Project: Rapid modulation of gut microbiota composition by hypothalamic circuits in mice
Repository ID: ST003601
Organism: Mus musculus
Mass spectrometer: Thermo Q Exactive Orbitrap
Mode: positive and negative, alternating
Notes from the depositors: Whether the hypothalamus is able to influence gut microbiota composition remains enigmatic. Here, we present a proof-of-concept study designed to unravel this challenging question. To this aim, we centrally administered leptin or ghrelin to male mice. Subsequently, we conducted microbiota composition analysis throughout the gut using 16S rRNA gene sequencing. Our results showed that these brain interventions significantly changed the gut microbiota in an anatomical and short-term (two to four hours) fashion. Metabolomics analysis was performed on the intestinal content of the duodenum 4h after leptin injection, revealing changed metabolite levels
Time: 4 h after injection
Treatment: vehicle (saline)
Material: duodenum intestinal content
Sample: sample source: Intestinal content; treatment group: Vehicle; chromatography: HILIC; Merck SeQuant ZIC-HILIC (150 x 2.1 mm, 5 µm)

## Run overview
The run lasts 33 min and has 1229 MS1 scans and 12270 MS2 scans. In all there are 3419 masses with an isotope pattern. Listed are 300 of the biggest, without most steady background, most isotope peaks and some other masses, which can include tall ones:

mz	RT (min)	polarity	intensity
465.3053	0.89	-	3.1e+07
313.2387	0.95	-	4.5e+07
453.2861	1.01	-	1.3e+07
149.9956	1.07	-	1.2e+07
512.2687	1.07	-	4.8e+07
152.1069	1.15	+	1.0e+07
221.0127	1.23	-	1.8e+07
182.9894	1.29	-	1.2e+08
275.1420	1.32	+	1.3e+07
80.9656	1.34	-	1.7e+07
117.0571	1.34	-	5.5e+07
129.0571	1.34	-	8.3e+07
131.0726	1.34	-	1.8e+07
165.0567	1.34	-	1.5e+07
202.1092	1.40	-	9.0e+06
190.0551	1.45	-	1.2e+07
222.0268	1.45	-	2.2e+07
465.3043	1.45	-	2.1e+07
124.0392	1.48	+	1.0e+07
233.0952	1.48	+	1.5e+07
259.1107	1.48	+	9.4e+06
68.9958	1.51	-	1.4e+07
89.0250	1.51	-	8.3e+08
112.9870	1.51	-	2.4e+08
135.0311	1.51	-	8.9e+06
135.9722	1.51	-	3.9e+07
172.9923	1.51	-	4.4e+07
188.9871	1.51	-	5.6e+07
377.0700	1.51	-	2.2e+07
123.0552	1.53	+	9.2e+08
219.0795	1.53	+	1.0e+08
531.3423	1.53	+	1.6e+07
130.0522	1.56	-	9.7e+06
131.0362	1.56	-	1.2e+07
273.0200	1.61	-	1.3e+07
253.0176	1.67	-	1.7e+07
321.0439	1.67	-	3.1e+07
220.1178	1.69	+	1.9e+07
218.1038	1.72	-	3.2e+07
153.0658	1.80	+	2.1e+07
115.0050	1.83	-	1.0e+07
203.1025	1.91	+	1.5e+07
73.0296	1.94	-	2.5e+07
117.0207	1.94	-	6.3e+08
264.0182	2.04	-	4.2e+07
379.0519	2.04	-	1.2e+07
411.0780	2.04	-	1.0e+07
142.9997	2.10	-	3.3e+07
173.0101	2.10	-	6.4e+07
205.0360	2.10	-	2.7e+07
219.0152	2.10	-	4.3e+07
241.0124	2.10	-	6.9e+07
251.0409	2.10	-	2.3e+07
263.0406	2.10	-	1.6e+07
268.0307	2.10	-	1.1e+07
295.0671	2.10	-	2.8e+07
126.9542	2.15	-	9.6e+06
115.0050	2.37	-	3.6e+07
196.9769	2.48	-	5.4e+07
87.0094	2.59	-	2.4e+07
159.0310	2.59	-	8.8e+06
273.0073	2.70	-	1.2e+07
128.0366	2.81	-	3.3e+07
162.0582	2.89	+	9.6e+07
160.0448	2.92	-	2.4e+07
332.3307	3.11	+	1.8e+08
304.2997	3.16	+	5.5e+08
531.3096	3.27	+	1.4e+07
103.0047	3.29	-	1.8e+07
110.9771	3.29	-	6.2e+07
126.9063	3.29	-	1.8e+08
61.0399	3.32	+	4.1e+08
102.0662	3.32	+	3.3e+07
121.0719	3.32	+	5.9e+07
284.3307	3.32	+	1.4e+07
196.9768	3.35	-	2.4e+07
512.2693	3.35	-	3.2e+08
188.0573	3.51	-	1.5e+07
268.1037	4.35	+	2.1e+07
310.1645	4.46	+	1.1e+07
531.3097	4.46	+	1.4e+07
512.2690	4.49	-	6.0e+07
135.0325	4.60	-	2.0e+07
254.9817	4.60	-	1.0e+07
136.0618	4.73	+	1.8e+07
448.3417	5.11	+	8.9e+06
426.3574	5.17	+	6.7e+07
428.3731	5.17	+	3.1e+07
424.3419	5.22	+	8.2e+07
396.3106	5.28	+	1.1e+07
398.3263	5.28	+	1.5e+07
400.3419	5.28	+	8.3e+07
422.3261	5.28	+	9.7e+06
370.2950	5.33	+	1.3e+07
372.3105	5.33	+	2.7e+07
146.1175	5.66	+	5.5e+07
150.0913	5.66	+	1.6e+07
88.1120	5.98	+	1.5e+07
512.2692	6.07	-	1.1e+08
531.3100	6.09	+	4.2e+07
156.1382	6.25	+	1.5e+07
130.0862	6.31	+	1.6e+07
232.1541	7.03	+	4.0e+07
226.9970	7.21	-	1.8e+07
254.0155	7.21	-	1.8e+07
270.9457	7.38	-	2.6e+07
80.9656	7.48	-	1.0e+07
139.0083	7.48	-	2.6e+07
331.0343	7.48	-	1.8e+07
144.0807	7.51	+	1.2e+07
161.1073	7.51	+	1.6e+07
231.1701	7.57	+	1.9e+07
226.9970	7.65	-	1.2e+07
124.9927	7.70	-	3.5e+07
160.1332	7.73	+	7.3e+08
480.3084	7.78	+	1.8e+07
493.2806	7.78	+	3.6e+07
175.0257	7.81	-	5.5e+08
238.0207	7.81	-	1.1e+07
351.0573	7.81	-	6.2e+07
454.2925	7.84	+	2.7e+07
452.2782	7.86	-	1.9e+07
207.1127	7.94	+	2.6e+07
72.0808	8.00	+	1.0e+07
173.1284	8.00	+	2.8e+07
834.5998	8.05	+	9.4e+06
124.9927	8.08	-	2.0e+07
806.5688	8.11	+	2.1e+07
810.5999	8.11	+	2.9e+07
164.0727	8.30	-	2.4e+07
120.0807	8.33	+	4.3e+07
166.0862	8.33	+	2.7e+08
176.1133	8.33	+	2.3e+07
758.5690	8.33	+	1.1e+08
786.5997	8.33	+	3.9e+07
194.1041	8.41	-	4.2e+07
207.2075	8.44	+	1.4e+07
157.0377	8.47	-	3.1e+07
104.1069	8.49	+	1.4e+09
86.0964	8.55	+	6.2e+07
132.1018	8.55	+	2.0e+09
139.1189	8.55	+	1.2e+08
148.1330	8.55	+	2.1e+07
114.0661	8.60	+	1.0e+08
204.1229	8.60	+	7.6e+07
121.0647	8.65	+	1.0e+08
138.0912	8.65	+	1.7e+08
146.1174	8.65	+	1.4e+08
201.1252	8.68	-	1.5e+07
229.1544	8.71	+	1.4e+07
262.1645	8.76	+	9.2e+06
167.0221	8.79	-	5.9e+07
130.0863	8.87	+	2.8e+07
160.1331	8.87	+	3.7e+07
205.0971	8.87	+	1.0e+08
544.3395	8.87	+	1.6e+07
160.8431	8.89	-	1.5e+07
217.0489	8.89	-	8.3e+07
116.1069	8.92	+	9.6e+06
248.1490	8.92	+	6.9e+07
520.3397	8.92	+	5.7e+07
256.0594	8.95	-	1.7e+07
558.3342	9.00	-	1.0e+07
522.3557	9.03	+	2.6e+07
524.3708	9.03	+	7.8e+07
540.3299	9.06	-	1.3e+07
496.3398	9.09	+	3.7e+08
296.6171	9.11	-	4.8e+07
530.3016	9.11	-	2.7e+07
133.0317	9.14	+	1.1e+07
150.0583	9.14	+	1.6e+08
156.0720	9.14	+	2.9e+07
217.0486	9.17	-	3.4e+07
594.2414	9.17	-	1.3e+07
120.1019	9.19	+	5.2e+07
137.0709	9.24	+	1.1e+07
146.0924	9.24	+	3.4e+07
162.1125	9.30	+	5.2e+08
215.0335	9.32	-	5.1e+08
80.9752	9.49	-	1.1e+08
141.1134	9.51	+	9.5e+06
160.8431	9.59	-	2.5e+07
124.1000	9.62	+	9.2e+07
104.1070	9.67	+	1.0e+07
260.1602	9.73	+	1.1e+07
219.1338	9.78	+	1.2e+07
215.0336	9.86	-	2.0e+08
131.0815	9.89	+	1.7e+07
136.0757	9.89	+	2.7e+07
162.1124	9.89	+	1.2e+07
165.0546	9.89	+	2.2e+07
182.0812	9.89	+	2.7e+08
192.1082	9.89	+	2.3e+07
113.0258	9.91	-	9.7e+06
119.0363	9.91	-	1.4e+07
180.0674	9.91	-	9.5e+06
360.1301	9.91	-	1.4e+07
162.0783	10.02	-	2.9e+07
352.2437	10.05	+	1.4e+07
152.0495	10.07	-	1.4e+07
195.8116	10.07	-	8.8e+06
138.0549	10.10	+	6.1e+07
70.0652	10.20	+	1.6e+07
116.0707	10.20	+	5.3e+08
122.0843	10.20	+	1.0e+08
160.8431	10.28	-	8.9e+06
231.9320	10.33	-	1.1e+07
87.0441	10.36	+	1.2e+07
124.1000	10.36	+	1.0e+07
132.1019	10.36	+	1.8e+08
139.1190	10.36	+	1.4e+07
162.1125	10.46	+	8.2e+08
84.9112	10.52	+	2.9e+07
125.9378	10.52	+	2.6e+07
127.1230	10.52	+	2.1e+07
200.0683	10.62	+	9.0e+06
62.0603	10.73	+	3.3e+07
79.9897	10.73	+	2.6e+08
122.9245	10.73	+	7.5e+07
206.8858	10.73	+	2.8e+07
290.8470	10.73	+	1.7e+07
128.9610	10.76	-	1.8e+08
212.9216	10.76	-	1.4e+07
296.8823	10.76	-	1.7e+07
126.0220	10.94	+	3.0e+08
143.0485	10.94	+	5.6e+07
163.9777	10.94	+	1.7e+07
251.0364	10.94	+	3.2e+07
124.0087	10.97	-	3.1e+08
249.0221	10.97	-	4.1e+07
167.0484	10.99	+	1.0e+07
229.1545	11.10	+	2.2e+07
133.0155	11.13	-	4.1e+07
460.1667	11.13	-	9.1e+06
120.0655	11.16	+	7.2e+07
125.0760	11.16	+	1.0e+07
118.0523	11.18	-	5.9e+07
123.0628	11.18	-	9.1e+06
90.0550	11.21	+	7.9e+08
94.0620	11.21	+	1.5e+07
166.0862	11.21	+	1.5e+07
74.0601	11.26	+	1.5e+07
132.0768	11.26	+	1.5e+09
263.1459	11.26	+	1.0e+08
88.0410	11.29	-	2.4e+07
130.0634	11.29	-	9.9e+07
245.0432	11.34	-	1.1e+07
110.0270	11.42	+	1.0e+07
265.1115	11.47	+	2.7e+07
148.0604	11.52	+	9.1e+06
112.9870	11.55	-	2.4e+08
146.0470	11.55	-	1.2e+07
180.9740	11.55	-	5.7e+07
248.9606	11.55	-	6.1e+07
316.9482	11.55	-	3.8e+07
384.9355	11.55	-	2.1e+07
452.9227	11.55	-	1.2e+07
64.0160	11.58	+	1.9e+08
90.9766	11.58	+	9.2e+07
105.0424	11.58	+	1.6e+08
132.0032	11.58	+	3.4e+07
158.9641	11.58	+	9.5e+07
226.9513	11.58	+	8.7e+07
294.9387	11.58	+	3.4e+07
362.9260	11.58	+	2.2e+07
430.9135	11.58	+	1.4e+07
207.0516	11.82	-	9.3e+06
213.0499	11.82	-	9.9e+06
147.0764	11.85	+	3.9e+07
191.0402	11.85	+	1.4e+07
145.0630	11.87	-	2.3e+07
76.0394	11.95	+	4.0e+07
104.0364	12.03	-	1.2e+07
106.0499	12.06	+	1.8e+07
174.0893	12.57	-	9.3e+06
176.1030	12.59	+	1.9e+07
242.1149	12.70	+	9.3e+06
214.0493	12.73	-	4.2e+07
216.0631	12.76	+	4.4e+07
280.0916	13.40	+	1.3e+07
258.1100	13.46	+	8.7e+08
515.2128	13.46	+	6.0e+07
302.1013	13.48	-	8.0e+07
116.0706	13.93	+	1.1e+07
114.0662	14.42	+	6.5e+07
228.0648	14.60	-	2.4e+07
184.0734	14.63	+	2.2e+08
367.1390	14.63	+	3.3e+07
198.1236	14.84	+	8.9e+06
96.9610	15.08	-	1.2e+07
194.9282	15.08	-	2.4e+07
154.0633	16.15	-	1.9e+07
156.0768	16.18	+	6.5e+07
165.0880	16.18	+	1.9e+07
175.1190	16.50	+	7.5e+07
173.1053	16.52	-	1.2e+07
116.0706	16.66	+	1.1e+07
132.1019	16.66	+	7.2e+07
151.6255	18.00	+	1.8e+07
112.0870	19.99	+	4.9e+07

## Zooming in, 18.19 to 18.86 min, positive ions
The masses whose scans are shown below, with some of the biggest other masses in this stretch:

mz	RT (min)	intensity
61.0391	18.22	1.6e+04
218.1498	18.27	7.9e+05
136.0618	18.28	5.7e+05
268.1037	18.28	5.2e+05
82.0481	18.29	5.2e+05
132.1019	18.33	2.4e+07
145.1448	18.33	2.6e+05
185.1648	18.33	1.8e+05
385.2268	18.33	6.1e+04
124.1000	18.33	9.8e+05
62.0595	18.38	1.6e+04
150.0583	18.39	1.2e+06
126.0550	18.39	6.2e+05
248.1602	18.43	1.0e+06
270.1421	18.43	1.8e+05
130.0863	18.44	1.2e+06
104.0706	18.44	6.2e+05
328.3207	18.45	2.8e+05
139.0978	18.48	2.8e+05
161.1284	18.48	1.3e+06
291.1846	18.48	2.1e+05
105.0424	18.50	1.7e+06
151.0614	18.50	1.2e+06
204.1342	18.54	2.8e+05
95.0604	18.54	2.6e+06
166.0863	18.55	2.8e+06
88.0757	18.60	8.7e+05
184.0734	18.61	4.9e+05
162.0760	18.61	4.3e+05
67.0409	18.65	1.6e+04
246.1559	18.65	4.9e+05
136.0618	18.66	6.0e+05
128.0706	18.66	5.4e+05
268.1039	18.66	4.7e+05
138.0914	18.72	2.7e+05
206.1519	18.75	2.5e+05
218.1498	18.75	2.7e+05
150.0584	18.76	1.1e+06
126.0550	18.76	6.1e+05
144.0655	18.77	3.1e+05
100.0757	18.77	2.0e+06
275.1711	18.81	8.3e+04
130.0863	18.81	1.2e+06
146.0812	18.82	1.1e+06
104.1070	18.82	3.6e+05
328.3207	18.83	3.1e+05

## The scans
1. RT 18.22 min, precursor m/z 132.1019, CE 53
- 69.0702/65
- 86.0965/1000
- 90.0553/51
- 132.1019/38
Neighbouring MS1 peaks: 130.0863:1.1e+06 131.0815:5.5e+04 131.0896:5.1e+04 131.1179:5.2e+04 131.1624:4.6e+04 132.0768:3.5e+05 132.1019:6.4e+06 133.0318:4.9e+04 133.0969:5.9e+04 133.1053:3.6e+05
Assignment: [M+H]+ of C6H13NO2; a weak lead is Isoleucine, CCC(C)C(N)C(=O)O or something close to it. Confidence 0.53. Likely class: Carboxylic acids and derivatives.
Ranked candidates for C6H13NO2 [M+H]+:
  0.35 Isoleucine, CCC(C)C(N)C(=O)O
  0.09 Leucine, CC(C)CC(N)C(=O)O
  0.03 Norleucine, CCCCC(N)C(=O)O
  0.53 other
Annotated peaks:
  69.0702 C5H9+ (loss of CH5NO2)
  86.0965 C5H12N+ (loss of CH2O2)
  90.0553 C3H8NO2+ (loss of C3H6)
  132.1019 precursor

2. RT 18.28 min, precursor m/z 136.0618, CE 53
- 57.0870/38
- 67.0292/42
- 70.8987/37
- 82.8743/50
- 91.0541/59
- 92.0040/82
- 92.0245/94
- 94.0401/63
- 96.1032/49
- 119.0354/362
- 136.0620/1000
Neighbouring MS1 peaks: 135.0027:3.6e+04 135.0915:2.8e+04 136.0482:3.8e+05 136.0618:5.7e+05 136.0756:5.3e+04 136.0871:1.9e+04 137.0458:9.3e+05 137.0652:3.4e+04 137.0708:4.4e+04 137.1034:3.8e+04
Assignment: The ion is C5H6N5+. Confidence 1.00. Likely class: Imidazopyrimidines.
Annotated peaks:
  67.0292 C3H3N2+ (loss of C2H3N3)
  92.0245 C4H2N3+ (loss of CH4N2)
  94.0401 C4H4N3+ (loss of CH2N2)
  119.0354 C5H3N4+ (loss of NH3)
  136.0620 precursor

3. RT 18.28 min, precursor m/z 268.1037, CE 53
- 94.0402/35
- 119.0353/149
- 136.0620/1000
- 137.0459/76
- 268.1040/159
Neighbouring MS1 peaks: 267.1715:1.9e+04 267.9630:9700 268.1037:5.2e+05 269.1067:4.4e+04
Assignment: [M+H]+ of C10H13N5O4, probably Adenosine, Nc1ncnc2c1ncn2C1OC(CO)C(O)C1O. Confidence 0.84. Likely class: Purine nucleosides.
Ranked candidates for C10H13N5O4 [M+H]+:
  0.84 Adenosine, Nc1ncnc2c1ncn2C1OC(CO)C(O)C1O
  0.16 other
Annotated peaks:
  119.0353 C5H3N4+
  136.0620 C5H6N5+ protonated adenine
  137.0459 C5H5N4O+
  268.1040 precursor

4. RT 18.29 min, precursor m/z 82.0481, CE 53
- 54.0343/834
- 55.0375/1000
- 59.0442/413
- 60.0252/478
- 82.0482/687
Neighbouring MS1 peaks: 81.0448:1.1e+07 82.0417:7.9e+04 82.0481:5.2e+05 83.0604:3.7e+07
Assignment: The ion is C4H5N2+. The selected precursor is its M+1 isotope peak.

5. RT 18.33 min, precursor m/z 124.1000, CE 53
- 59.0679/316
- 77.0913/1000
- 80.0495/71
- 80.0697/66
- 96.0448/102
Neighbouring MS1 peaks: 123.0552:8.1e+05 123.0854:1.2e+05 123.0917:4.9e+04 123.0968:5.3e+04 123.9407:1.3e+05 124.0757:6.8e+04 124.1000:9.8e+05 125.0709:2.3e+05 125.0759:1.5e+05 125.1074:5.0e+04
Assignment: By mass alone: 80.0495 C5H6N+. No formula scored well. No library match.

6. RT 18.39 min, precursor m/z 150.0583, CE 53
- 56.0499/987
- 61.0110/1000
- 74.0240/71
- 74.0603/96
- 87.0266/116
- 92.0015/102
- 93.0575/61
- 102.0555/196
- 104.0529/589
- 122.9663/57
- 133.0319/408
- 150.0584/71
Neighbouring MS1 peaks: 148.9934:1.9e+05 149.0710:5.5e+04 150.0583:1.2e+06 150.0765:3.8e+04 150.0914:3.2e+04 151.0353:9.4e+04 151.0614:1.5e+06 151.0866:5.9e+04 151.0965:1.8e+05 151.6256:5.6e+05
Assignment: Methionine, C5H11NO2S, [M+H]+, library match (level 2). SMILES CSCCC(N)C(=O)O. Belongs to Organic acids and derivatives > Carboxylic acids and derivatives.
Annotated peaks:
  56.0499 C3H6N+ (loss of C2H6O2S)
  61.0110 C2H5S+ (loss of C3H7NO2)
  74.0240 C2H4NO2+ (loss of C3H8S)
  74.0603 C3H8NO+ (loss of C2H4OS)
  87.0266 C4H7S+ (loss of CH5NO2)
  102.0555 C4H8NO2+ (loss of CH4S)
  104.0529 C4H10NS+ (loss of CH2O2)
  133.0319 C5H9O2S+ (loss of NH3)
  150.0584 precursor

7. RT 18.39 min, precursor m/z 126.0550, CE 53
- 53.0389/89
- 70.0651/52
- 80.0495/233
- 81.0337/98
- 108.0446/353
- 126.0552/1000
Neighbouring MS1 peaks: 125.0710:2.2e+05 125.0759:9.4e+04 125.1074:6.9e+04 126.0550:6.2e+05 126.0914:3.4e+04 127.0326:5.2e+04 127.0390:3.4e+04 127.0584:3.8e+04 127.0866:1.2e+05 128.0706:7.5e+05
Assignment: Likely formula C6H7NO2 ([M+H]+, ion C6H8NO2+). Confidence 0.98.
Ranked candidates for C6H7NO2 [M+H]+:
  0.06 4-Aminocatechol, Nc1ccc(O)c(O)c1
  0.04 3-aminobenzene-1,2-diol, Nc1cccc(O)c1O
  0.90 other
Annotated peaks:
  53.0389 C4H5+ (loss of C2H3NO2)
  70.0651 C4H8N+ (loss of C2O2)
  80.0495 C5H6N+ (loss of CH2O2)
  81.0337 C5H5O+ (loss of CH3NO)
  108.0446 C6H6NO+ (loss of H2O)
  126.0552 precursor

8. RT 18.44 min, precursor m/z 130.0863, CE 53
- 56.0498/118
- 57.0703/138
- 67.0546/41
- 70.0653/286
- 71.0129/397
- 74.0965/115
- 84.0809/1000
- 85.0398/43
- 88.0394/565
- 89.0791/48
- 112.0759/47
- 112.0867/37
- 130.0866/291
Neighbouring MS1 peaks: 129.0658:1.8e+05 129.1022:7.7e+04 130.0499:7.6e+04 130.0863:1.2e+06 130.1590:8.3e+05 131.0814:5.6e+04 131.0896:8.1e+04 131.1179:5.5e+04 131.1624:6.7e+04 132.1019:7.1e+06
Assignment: The ion is C6H12NO2+. Confidence 1.00. Likely class: Carboxylic acids and derivatives.
Annotated peaks:
  56.0498 C3H6N+ (loss of C3H6O2)
  57.0703 C4H9+ (loss of C2H3NO2)
  67.0546 C5H7+ (loss of CH5NO2)
  70.0653 C4H8N+ (loss of C2H4O2)
  71.0129 C3H3O2+ (loss of C3H9N)
  74.0965 C4H12N+ (loss of C2O2)
  84.0809 C5H10N+ (loss of CH2O2)
  88.0394 C3H6NO2+ (loss of C3H6)
  112.0759 C6H10NO+ (loss of H2O)
  130.0866 precursor

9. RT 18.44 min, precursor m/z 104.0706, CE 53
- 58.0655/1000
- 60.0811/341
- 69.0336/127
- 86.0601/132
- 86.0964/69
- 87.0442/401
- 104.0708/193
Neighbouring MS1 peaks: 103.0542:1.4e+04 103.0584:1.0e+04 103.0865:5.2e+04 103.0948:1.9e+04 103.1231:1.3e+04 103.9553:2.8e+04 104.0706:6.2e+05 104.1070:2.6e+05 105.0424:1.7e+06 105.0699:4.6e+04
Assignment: Likely formula C4H9NO2 ([M+H]+, ion C4H10NO2+). Confidence 0.87.
Annotated peaks:
  58.0655 C3H8N+ (loss of CH2O2)
  60.0811 C3H10N+ (loss of CO2)
  69.0336 C4H5O+ (loss of H2O + NH3)
  86.0601 C4H8NO+ (loss of H2O)
  87.0442 C4H7O2+ (loss of NH3)
  104.0708 precursor

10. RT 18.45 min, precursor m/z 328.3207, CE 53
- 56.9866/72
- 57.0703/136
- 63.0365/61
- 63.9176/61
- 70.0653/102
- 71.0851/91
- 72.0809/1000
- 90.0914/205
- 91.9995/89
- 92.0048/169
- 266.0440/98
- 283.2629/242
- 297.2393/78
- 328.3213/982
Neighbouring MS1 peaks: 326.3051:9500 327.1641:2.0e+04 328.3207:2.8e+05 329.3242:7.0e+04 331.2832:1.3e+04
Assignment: Likely formula C20H41NO2 ([M+H]+, ion C20H42NO2+). Confidence 0.95. Likely class: Fatty Acyls.
Ranked candidates for C20H41NO2 [M+H]+:
  0.16 2-(dimethylamino)ethyl hexadecanoate, CCCCCCCCCCCCCCCC(=O)OCCN(C)C
  0.09 1-(dimethylamino)ethyl hexadecanoate, CCCCCCCCCCCCCCCC(=O)OC(C)N(C)C
  0.75 other
Annotated peaks:
  57.0703 C4H9+
  70.0653 C4H8N+
  71.0851 C5H11+
  72.0809 C4H10N+
  90.0914 C4H12NO+
  283.2629 C18H35O2+ (loss of C2H7N)
  328.3213 precursor

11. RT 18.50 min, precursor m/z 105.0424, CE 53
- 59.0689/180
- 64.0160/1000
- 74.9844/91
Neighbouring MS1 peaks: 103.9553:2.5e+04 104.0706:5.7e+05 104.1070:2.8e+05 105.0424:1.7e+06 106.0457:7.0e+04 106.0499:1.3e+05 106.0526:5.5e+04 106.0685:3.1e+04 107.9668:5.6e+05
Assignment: The ion is C4H6N2Na+. This ion alone may not settle the call. Confidence 0.97.
Annotated peaks:
  64.0160 C2H3NNa+ (loss of C2H3N)

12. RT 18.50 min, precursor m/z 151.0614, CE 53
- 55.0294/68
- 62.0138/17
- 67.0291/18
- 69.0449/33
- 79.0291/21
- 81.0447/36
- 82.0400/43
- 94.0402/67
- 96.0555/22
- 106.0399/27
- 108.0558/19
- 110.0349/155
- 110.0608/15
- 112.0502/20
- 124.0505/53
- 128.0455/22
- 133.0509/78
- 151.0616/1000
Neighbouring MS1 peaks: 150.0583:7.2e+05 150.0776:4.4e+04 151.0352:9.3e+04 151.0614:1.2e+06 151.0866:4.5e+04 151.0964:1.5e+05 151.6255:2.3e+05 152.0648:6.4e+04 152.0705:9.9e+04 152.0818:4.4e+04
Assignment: The ion is C6H7N4O+. Confidence 1.00. Likely class: Imidazopyrimidines.
Annotated peaks:
  55.0294 C2H3N2+ (loss of C4H4N2O)
  67.0291 C3H3N2+ (loss of C3H4N2O)
  69.0449 C3H5N2+ (loss of C3H2N2O)
  79.0291 C4H3N2+ (loss of C2H4N2O)
  81.0447 C4H5N2+ (loss of C2H2N2O)
  82.0400 C3H4N3+ (loss of C3H3NO)
  94.0402 C4H4N3+ (loss of C2H3NO)
  96.0555 C4H6N3+ (loss of C2HNO)
  106.0399 C5H4N3+ (loss of CH3NO)
  108.0558 C5H6N3+ (loss of HNCO)
  110.0349 C4H4N3O+ (loss of C2H3N)
  112.0502 C4H6N3O+ (loss of C2HN)
  124.0505 C5H6N3O+ (loss of HCN)
  133.0509 C6H5N4+ (loss of H2O)
  151.0616 precursor

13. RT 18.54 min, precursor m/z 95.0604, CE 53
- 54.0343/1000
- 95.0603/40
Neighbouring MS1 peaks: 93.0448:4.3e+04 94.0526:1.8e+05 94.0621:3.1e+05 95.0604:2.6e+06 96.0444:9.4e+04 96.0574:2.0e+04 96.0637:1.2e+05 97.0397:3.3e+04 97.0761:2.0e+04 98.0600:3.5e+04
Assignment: The ion is C5H7N2+. Confidence 1.00.
Annotated peaks:
  54.0343 C3H4N+ (loss of C2H3N)
  95.0603 precursor

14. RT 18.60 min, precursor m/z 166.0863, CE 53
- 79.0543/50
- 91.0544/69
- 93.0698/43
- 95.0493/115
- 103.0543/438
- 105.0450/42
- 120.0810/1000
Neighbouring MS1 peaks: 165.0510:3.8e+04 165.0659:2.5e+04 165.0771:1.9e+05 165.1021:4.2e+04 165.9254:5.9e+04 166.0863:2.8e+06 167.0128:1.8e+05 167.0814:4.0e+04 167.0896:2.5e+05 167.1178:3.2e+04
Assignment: Level 2: Phenylalanine | C9H11NO2 | [M+H]+ | NC(Cc1ccccc1)C(=O)O. Belongs to Carboxylic acids and derivatives.
Annotated peaks:
  79.0543 C6H7+ (loss of C3H5NO2)
  91.0544 C7H7+ benzyl/tropylium
  93.0698 C7H9+ (loss of C2H3NO2)
  95.0493 C6H7O+ (loss of C3H5NO)
  103.0543 C8H7+ (loss of CH5NO2)
  120.0810 C8H10N+ phenylalanine immonium

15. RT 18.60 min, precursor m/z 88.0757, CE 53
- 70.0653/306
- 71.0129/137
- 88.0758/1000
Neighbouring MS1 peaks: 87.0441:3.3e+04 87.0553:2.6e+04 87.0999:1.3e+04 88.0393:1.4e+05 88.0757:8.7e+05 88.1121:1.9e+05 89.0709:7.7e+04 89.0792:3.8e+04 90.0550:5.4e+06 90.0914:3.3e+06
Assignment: Likely formula C4H9NO ([M+H]+, ion C4H10NO+). Confidence 0.93.
Ranked candidates for C4H9NO [M+H]+:
  0.15 2-(1-Aziridinyl)ethanol, OCCN1CC1
  0.06 pyrrolidin-3-ol, OC1CCNC1
  0.06 Morpholine, C1COCCN1
  0.04 3-aminobutan-2-one, CC(=O)C(C)N
  0.69 other
Annotated peaks:
  70.0653 C4H8N+ (loss of H2O)
  88.0758 precursor

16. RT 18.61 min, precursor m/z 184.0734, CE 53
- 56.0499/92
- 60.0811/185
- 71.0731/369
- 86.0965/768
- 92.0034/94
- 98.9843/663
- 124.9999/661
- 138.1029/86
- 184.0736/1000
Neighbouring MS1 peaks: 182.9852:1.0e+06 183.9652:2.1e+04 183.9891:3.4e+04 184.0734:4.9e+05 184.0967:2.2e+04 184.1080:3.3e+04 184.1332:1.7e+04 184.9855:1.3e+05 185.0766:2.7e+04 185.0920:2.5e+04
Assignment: The ion is C5H15NO4P+. Confidence 1.00.
Annotated peaks:
  56.0499 C3H6N+
  60.0811 C3H10N+
  86.0965 C5H12N+ (loss of H3PO4)
  98.9843 H4O4P+ (loss of C5H11N)
  124.9999 C2H6O4P+ (loss of C3H9N)
  184.0736 precursor

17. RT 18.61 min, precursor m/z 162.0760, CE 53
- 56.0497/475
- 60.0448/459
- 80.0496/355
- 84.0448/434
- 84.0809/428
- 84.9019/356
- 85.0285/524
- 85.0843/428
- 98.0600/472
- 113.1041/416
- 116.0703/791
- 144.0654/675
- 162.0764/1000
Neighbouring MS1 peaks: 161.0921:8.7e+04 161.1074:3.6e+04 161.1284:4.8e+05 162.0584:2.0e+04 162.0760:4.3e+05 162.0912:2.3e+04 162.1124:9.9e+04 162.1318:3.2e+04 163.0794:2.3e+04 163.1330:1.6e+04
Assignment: The ion is C6H12NO4+. Confidence 1.00.
Ranked candidates:
  0.19 Nojirimycin, OCC1NC(O)C(O)C(O)C1O as [M+H-H2O]+
  0.04 Glucosamine, NC1C(O)OC(CO)C(O)C1O as [M+H-H2O]+
  0.03 2-(3,4-dihydroxypyrrolidin-2-yl)acetic acid, O=C(O)CC1NCC(O)C1O as [M+H]+
  0.74 other
Annotated peaks:
  56.0497 C3H6N+
  60.0448 C2H6NO+
  80.0496 C5H6N+
  84.0448 C4H6NO+ (loss of C2H6O3)
  84.0809 C5H10N+ (loss of CH2O4)
  85.0285 C4H5O2+ (loss of C2H7NO2)
  98.0600 C5H8NO+ (loss of CH2O2 + H2O)
  116.0703 C5H10NO2+ (loss of CH2O2)
  144.0654 C6H10NO3+ (loss of H2O)
  162.0764 precursor

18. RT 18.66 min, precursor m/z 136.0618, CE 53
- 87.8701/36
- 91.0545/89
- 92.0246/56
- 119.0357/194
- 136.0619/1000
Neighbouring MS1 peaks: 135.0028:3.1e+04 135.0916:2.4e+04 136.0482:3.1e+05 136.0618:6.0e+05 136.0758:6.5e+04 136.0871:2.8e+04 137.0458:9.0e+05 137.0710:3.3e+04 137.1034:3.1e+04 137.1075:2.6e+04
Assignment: The ion is C5H6N5+. Confidence 1.00. Likely class: Imidazopyrimidines.
Annotated peaks:
  92.0246 C4H2N3+ (loss of CH4N2)
  119.0357 C5H3N4+ (loss of NH3)
  136.0619 precursor

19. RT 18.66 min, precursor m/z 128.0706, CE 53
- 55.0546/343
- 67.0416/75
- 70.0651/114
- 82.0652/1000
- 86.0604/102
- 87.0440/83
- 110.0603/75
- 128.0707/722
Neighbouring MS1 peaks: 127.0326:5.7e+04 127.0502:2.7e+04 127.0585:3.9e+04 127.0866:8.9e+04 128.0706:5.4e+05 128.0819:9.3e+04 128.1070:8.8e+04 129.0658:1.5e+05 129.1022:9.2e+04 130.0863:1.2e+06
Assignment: The ion is C6H10NO2+. Confidence 1.00.
Annotated peaks:
  55.0546 C4H7+ (loss of C2H3NO2)
  70.0651 C4H8N+ (loss of C2H2O2)
  82.0652 C5H8N+ (loss of CH2O2)
  86.0604 C4H8NO+ (loss of C2H2O)
  87.0440 C4H7O2+ (loss of C2H3N)
  110.0603 C6H8NO+ (loss of H2O)
  128.0707 precursor

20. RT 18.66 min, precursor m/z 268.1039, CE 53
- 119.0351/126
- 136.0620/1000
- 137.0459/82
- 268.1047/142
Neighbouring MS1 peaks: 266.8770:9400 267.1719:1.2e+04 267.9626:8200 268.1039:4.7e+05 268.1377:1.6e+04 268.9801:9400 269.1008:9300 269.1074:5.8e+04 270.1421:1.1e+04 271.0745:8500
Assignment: Level 2: Adenosine | C10H13N5O4 | [M+H]+ | Nc1ncnc2c1ncn2C1OC(CO)C(O)C1O. Belongs to Purine nucleosides.
Annotated peaks:
  119.0351 C5H3N4+
  136.0620 C5H6N5+ protonated adenine
  137.0459 C5H5N4O+
  268.1047 precursor

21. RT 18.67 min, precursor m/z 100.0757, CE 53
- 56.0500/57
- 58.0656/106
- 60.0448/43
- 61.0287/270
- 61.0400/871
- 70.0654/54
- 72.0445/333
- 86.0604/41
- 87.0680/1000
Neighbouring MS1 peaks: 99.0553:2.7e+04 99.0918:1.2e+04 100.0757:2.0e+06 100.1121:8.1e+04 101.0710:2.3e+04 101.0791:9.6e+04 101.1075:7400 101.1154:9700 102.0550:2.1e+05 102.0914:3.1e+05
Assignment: The ion is C5H10NO+. Confidence 0.90.
Annotated peaks:
  56.0500 C3H6N+ (loss of C2H4O)
  58.0656 C3H8N+ (loss of C2H2O)
  60.0448 C2H6NO+ (loss of C3H4)
  70.0654 C4H8N+ (loss of CH2O)
  72.0445 C3H6NO+ (loss of C2H4)
  86.0604 C4H8NO+ (loss of CH2)

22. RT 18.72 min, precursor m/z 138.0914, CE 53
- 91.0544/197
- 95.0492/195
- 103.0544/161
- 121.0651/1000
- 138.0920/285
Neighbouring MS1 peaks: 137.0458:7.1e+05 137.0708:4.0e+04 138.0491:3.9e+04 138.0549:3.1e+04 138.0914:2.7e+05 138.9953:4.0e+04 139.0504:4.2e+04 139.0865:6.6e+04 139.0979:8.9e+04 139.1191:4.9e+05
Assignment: The ion is C8H12NO+. Confidence 1.00. Likely class: Benzene and substituted derivatives.
Annotated peaks:
  91.0544 C7H7+ (loss of CH5NO)
  95.0492 C6H7O+ (loss of C2H5N)
  103.0544 C8H7+ (loss of H2O + NH3)
  121.0651 C8H9O+ (loss of NH3)
  138.0920 precursor

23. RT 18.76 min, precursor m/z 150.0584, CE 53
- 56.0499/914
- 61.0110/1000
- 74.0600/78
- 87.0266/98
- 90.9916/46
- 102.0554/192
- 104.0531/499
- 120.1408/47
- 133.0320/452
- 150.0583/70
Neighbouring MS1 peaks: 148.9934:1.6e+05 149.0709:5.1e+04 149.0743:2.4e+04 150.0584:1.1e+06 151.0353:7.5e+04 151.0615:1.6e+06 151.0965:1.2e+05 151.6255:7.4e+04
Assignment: Putatively Methionine (C5H11NO2S, [M+H]+): CSCCC(N)C(=O)O. Class: Carboxylic acids and derivatives.
Annotated peaks:
  56.0499 C3H6N+ (loss of C2H6O2S)
  61.0110 C2H5S+ (loss of C3H7NO2)
  87.0266 C4H7S+ (loss of CH5NO2)
  102.0554 C4H8NO2+ (loss of CH4S)
  104.0531 C4H10NS+ (loss of CH2O2)
  133.0320 C5H9O2S+ (loss of NH3)
  150.0583 precursor

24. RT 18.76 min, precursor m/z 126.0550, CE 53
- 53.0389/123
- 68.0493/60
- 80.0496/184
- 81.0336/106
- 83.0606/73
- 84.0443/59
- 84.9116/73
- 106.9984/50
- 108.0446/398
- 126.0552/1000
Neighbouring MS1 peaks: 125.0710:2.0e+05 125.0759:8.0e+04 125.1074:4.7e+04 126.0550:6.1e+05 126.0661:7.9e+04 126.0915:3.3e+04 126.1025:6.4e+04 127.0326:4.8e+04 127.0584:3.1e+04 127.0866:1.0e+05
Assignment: Likely formula C6H7NO2 ([M+H]+, ion C6H8NO2+). Confidence 0.95.
Ranked candidates for C6H7NO2 [M+H]+:
  0.06 4-Aminocatechol, Nc1ccc(O)c(O)c1
  0.04 3-aminobenzene-1,2-diol, Nc1cccc(O)c1O
  0.90 other
Annotated peaks:
  53.0389 C4H5+ (loss of C2H3NO2)
  68.0493 C4H6N+ (loss of C2H2O2)
  80.0496 C5H6N+ (loss of CH2O2)
  81.0336 C5H5O+ (loss of CH3NO)
  84.0443 C4H6NO+ (loss of C2H2O)
  108.0446 C6H6NO+ (loss of H2O)
  126.0552 precursor

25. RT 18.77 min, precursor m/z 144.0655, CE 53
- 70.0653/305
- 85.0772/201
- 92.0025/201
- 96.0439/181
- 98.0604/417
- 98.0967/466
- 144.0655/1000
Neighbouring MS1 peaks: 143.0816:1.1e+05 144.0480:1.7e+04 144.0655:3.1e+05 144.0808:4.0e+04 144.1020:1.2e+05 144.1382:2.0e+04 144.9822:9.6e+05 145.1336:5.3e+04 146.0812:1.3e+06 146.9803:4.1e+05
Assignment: The ion is C6H10NO3+. Confidence 0.99.
Annotated peaks:
  70.0653 C4H8N+ (loss of C2H2O3)
  96.0439 C5H6NO+ (loss of CH4O2)
  98.0604 C5H8NO+ (loss of CH2O2)
  144.0655 precursor

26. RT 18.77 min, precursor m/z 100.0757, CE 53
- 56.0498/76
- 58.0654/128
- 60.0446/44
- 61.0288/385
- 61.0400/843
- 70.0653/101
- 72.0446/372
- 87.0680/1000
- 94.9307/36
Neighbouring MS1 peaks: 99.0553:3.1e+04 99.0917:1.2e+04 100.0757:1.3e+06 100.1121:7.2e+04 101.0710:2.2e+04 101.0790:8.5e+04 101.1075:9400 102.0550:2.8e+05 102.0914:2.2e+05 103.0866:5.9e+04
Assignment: The ion is C5H10NO+. Confidence 0.90.
Annotated peaks:
  56.0498 C3H6N+ (loss of C2H4O)
  58.0654 C3H8N+ (loss of C2H2O)
  60.0446 C2H6NO+ (loss of C3H4)
  70.0653 C4H8N+ (loss of CH2O)
  72.0446 C3H6NO+ (loss of C2H4)

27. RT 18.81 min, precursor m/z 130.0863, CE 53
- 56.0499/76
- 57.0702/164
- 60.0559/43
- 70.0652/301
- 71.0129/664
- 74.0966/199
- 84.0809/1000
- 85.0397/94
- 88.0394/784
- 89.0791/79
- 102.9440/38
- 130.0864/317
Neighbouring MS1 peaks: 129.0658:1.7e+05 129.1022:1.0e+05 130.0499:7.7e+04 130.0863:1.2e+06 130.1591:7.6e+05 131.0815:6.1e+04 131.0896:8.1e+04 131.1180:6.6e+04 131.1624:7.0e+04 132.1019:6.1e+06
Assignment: The ion is C6H12NO2+. Confidence 1.00. Likely class: Carboxylic acids and derivatives.
Annotated peaks:
  56.0499 C3H6N+ (loss of C3H6O2)
  57.0702 C4H9+ (loss of C2H3NO2)
  70.0652 C4H8N+ (loss of C2H4O2)
  71.0129 C3H3O2+ (loss of C3H9N)
  74.0966 C4H12N+ (loss of C2O2)
  84.0809 C5H10N+ (loss of CH2O2)
  88.0394 C3H6NO2+ (loss of C3H6)
  130.0864 precursor

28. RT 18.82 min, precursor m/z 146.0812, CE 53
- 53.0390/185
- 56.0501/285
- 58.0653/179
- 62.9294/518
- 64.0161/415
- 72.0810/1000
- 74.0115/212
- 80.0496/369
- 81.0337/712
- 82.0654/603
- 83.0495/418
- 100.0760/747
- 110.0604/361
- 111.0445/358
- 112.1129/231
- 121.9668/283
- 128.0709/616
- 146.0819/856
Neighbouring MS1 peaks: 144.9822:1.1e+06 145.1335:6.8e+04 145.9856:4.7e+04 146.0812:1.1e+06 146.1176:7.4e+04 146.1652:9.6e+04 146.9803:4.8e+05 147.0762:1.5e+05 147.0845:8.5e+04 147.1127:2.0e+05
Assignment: The ion is C6H12NO3+. Confidence 0.99.
Annotated peaks:
  53.0390 C4H5+ (loss of C2H7NO3)
  56.0501 C3H6N+ (loss of C3H6O3)
  58.0653 C3H8N+ (loss of C3H4O3)
  72.0810 C4H10N+ (loss of C2H2O3)
  80.0496 C5H6N+
  81.0337 C5H5O+
  82.0654 C5H8N+ (loss of CH2O2 + H2O)
  83.0495 C5H7O+ (loss of CH5NO2)
  100.0760 C5H10NO+ (loss of CH2O2)
  110.0604 C6H8NO+ (loss of 2 H2O)
  111.0445 C6H7O2+ (loss of H2O + NH3)
  128.0709 C6H10NO2+ (loss of H2O)
  146.0819 precursor

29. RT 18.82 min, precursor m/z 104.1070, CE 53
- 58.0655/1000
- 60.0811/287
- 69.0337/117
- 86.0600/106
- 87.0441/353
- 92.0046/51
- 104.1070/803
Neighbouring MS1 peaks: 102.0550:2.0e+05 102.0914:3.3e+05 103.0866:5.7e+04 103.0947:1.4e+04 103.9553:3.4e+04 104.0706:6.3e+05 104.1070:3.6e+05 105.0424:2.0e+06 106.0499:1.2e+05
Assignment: Best structure, with high confidence: Choline, C[N+](C)(C)CCO (C5H14NO, [M]+). Confidence 0.94. Likely class: Organonitrogen compounds.
Ranked candidates for C5H14NO [M]+:
  0.94 Choline, C[N+](C)(C)CCO
  0.06 other
Annotated peaks:
  58.0655 C3H8N+ dimethyliminium
  60.0811 C3H10N+ protonated trimethylamine
  104.1070 precursor

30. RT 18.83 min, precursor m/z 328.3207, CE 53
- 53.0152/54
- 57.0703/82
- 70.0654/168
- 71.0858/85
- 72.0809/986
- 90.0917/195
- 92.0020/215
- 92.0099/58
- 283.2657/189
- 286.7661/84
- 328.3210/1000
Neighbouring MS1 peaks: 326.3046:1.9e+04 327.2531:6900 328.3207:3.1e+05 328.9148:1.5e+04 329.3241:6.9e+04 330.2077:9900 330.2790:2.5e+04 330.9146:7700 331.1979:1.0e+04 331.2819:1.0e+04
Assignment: Likely formula C20H41NO2 ([M+H]+, ion C20H42NO2+). Confidence 0.97. Likely class: Fatty Acyls.
Ranked candidates for C20H41NO2 [M+H]+:
  0.16 2-(dimethylamino)ethyl hexadecanoate, CCCCCCCCCCCCCCCC(=O)OCCN(C)C
  0.09 1-(dimethylamino)ethyl hexadecanoate, CCCCCCCCCCCCCCCC(=O)OC(C)N(C)C
  0.75 other
Annotated peaks:
  57.0703 C4H9+
  70.0654 C4H8N+
  71.0858 C5H11+
  72.0809 C4H10N+
  90.0917 C4H12NO+
  328.3210 precursor

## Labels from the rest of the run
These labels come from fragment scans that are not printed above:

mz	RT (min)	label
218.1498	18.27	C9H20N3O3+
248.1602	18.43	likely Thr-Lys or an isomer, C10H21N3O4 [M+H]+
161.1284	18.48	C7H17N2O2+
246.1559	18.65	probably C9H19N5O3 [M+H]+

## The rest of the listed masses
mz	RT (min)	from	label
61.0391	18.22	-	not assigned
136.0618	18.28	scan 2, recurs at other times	C5H6N5+ (perhaps background, or a peak's tail)
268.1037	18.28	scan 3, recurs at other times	likely Adenosine, C10H13N5O4 [M+H]+ (perhaps background, or a peak's tail)
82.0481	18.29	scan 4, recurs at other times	perhaps an isotope peak of C4H5N2+ (perhaps background, or a peak's tail)
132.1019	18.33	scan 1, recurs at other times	tentatively Isoleucine or an isomer, C6H13NO2 [M+H]+ (perhaps background, or a peak's tail)
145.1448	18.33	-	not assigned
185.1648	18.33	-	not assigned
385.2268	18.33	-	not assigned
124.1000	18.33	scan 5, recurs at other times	not assigned (perhaps background, or a peak's tail)
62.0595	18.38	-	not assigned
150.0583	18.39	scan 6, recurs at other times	putatively Methionine, C5H11NO2S [M+H]+ (perhaps background, or a peak's tail)
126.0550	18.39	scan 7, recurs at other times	probably C6H7NO2 [M+H]+ (perhaps background, or a peak's tail)
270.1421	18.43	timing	probably [M+Na]+ of the molecule that gives 248.1602 (likely Thr-Lys or an isomer)
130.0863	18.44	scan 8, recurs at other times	C6H12NO2+ (perhaps background, or a peak's tail)
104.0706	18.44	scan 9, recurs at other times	probably C4H9NO2 [M+H]+ (perhaps background, or a peak's tail)
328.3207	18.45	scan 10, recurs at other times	probably C20H41NO2 [M+H]+ (perhaps background, or a peak's tail)
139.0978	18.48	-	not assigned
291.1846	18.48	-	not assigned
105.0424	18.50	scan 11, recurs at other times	probably C4H6N2Na+ (perhaps background, or a peak's tail)
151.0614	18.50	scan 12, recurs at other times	C6H7N4O+ (perhaps background, or a peak's tail)
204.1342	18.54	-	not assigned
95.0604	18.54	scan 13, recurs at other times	C5H7N2+ (perhaps background, or a peak's tail)
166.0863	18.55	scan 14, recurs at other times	putatively Phenylalanine, C9H11NO2 [M+H]+ (perhaps background, or a peak's tail)
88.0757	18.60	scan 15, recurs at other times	probably C4H9NO [M+H]+ (perhaps background, or a peak's tail)
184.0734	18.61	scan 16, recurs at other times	C5H15NO4P+ (perhaps background, or a peak's tail)
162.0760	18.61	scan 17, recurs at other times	C6H12NO4+ (perhaps background, or a peak's tail)
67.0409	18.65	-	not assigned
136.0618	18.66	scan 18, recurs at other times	C5H6N5+ (perhaps background, or a peak's tail)
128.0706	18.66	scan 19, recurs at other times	C6H10NO2+ (perhaps background, or a peak's tail)
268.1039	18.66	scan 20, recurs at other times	putatively Adenosine, C10H13N5O4 [M+H]+ (perhaps background, or a peak's tail)
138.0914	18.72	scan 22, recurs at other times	C8H12NO+ (perhaps background, or a peak's tail)
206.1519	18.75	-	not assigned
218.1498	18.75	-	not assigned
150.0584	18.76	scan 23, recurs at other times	putatively Methionine, C5H11NO2S [M+H]+ (perhaps background, or a peak's tail)
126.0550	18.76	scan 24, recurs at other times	probably C6H7NO2 [M+H]+ (perhaps background, or a peak's tail)
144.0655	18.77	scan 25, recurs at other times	C6H10NO3+ (perhaps background, or a peak's tail)
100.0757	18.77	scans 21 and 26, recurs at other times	C5H10NO+ (perhaps background, or a peak's tail)
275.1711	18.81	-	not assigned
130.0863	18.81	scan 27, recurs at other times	C6H12NO2+ (perhaps background, or a peak's tail)
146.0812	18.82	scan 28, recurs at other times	C6H12NO3+ (perhaps background, or a peak's tail)
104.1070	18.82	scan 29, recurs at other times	Choline, C5H14NO [M]+ (perhaps background, or a peak's tail)
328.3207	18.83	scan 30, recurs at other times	probably C20H41NO2 [M+H]+ (perhaps background, or a peak's tail)

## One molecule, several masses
- At 18.43 min, 2 masses probably come from one molecule, likely Thr-Lys or an isomer (C10H21N3O4): 248.1602 [M+H]+ and 270.1421 [M+Na]+.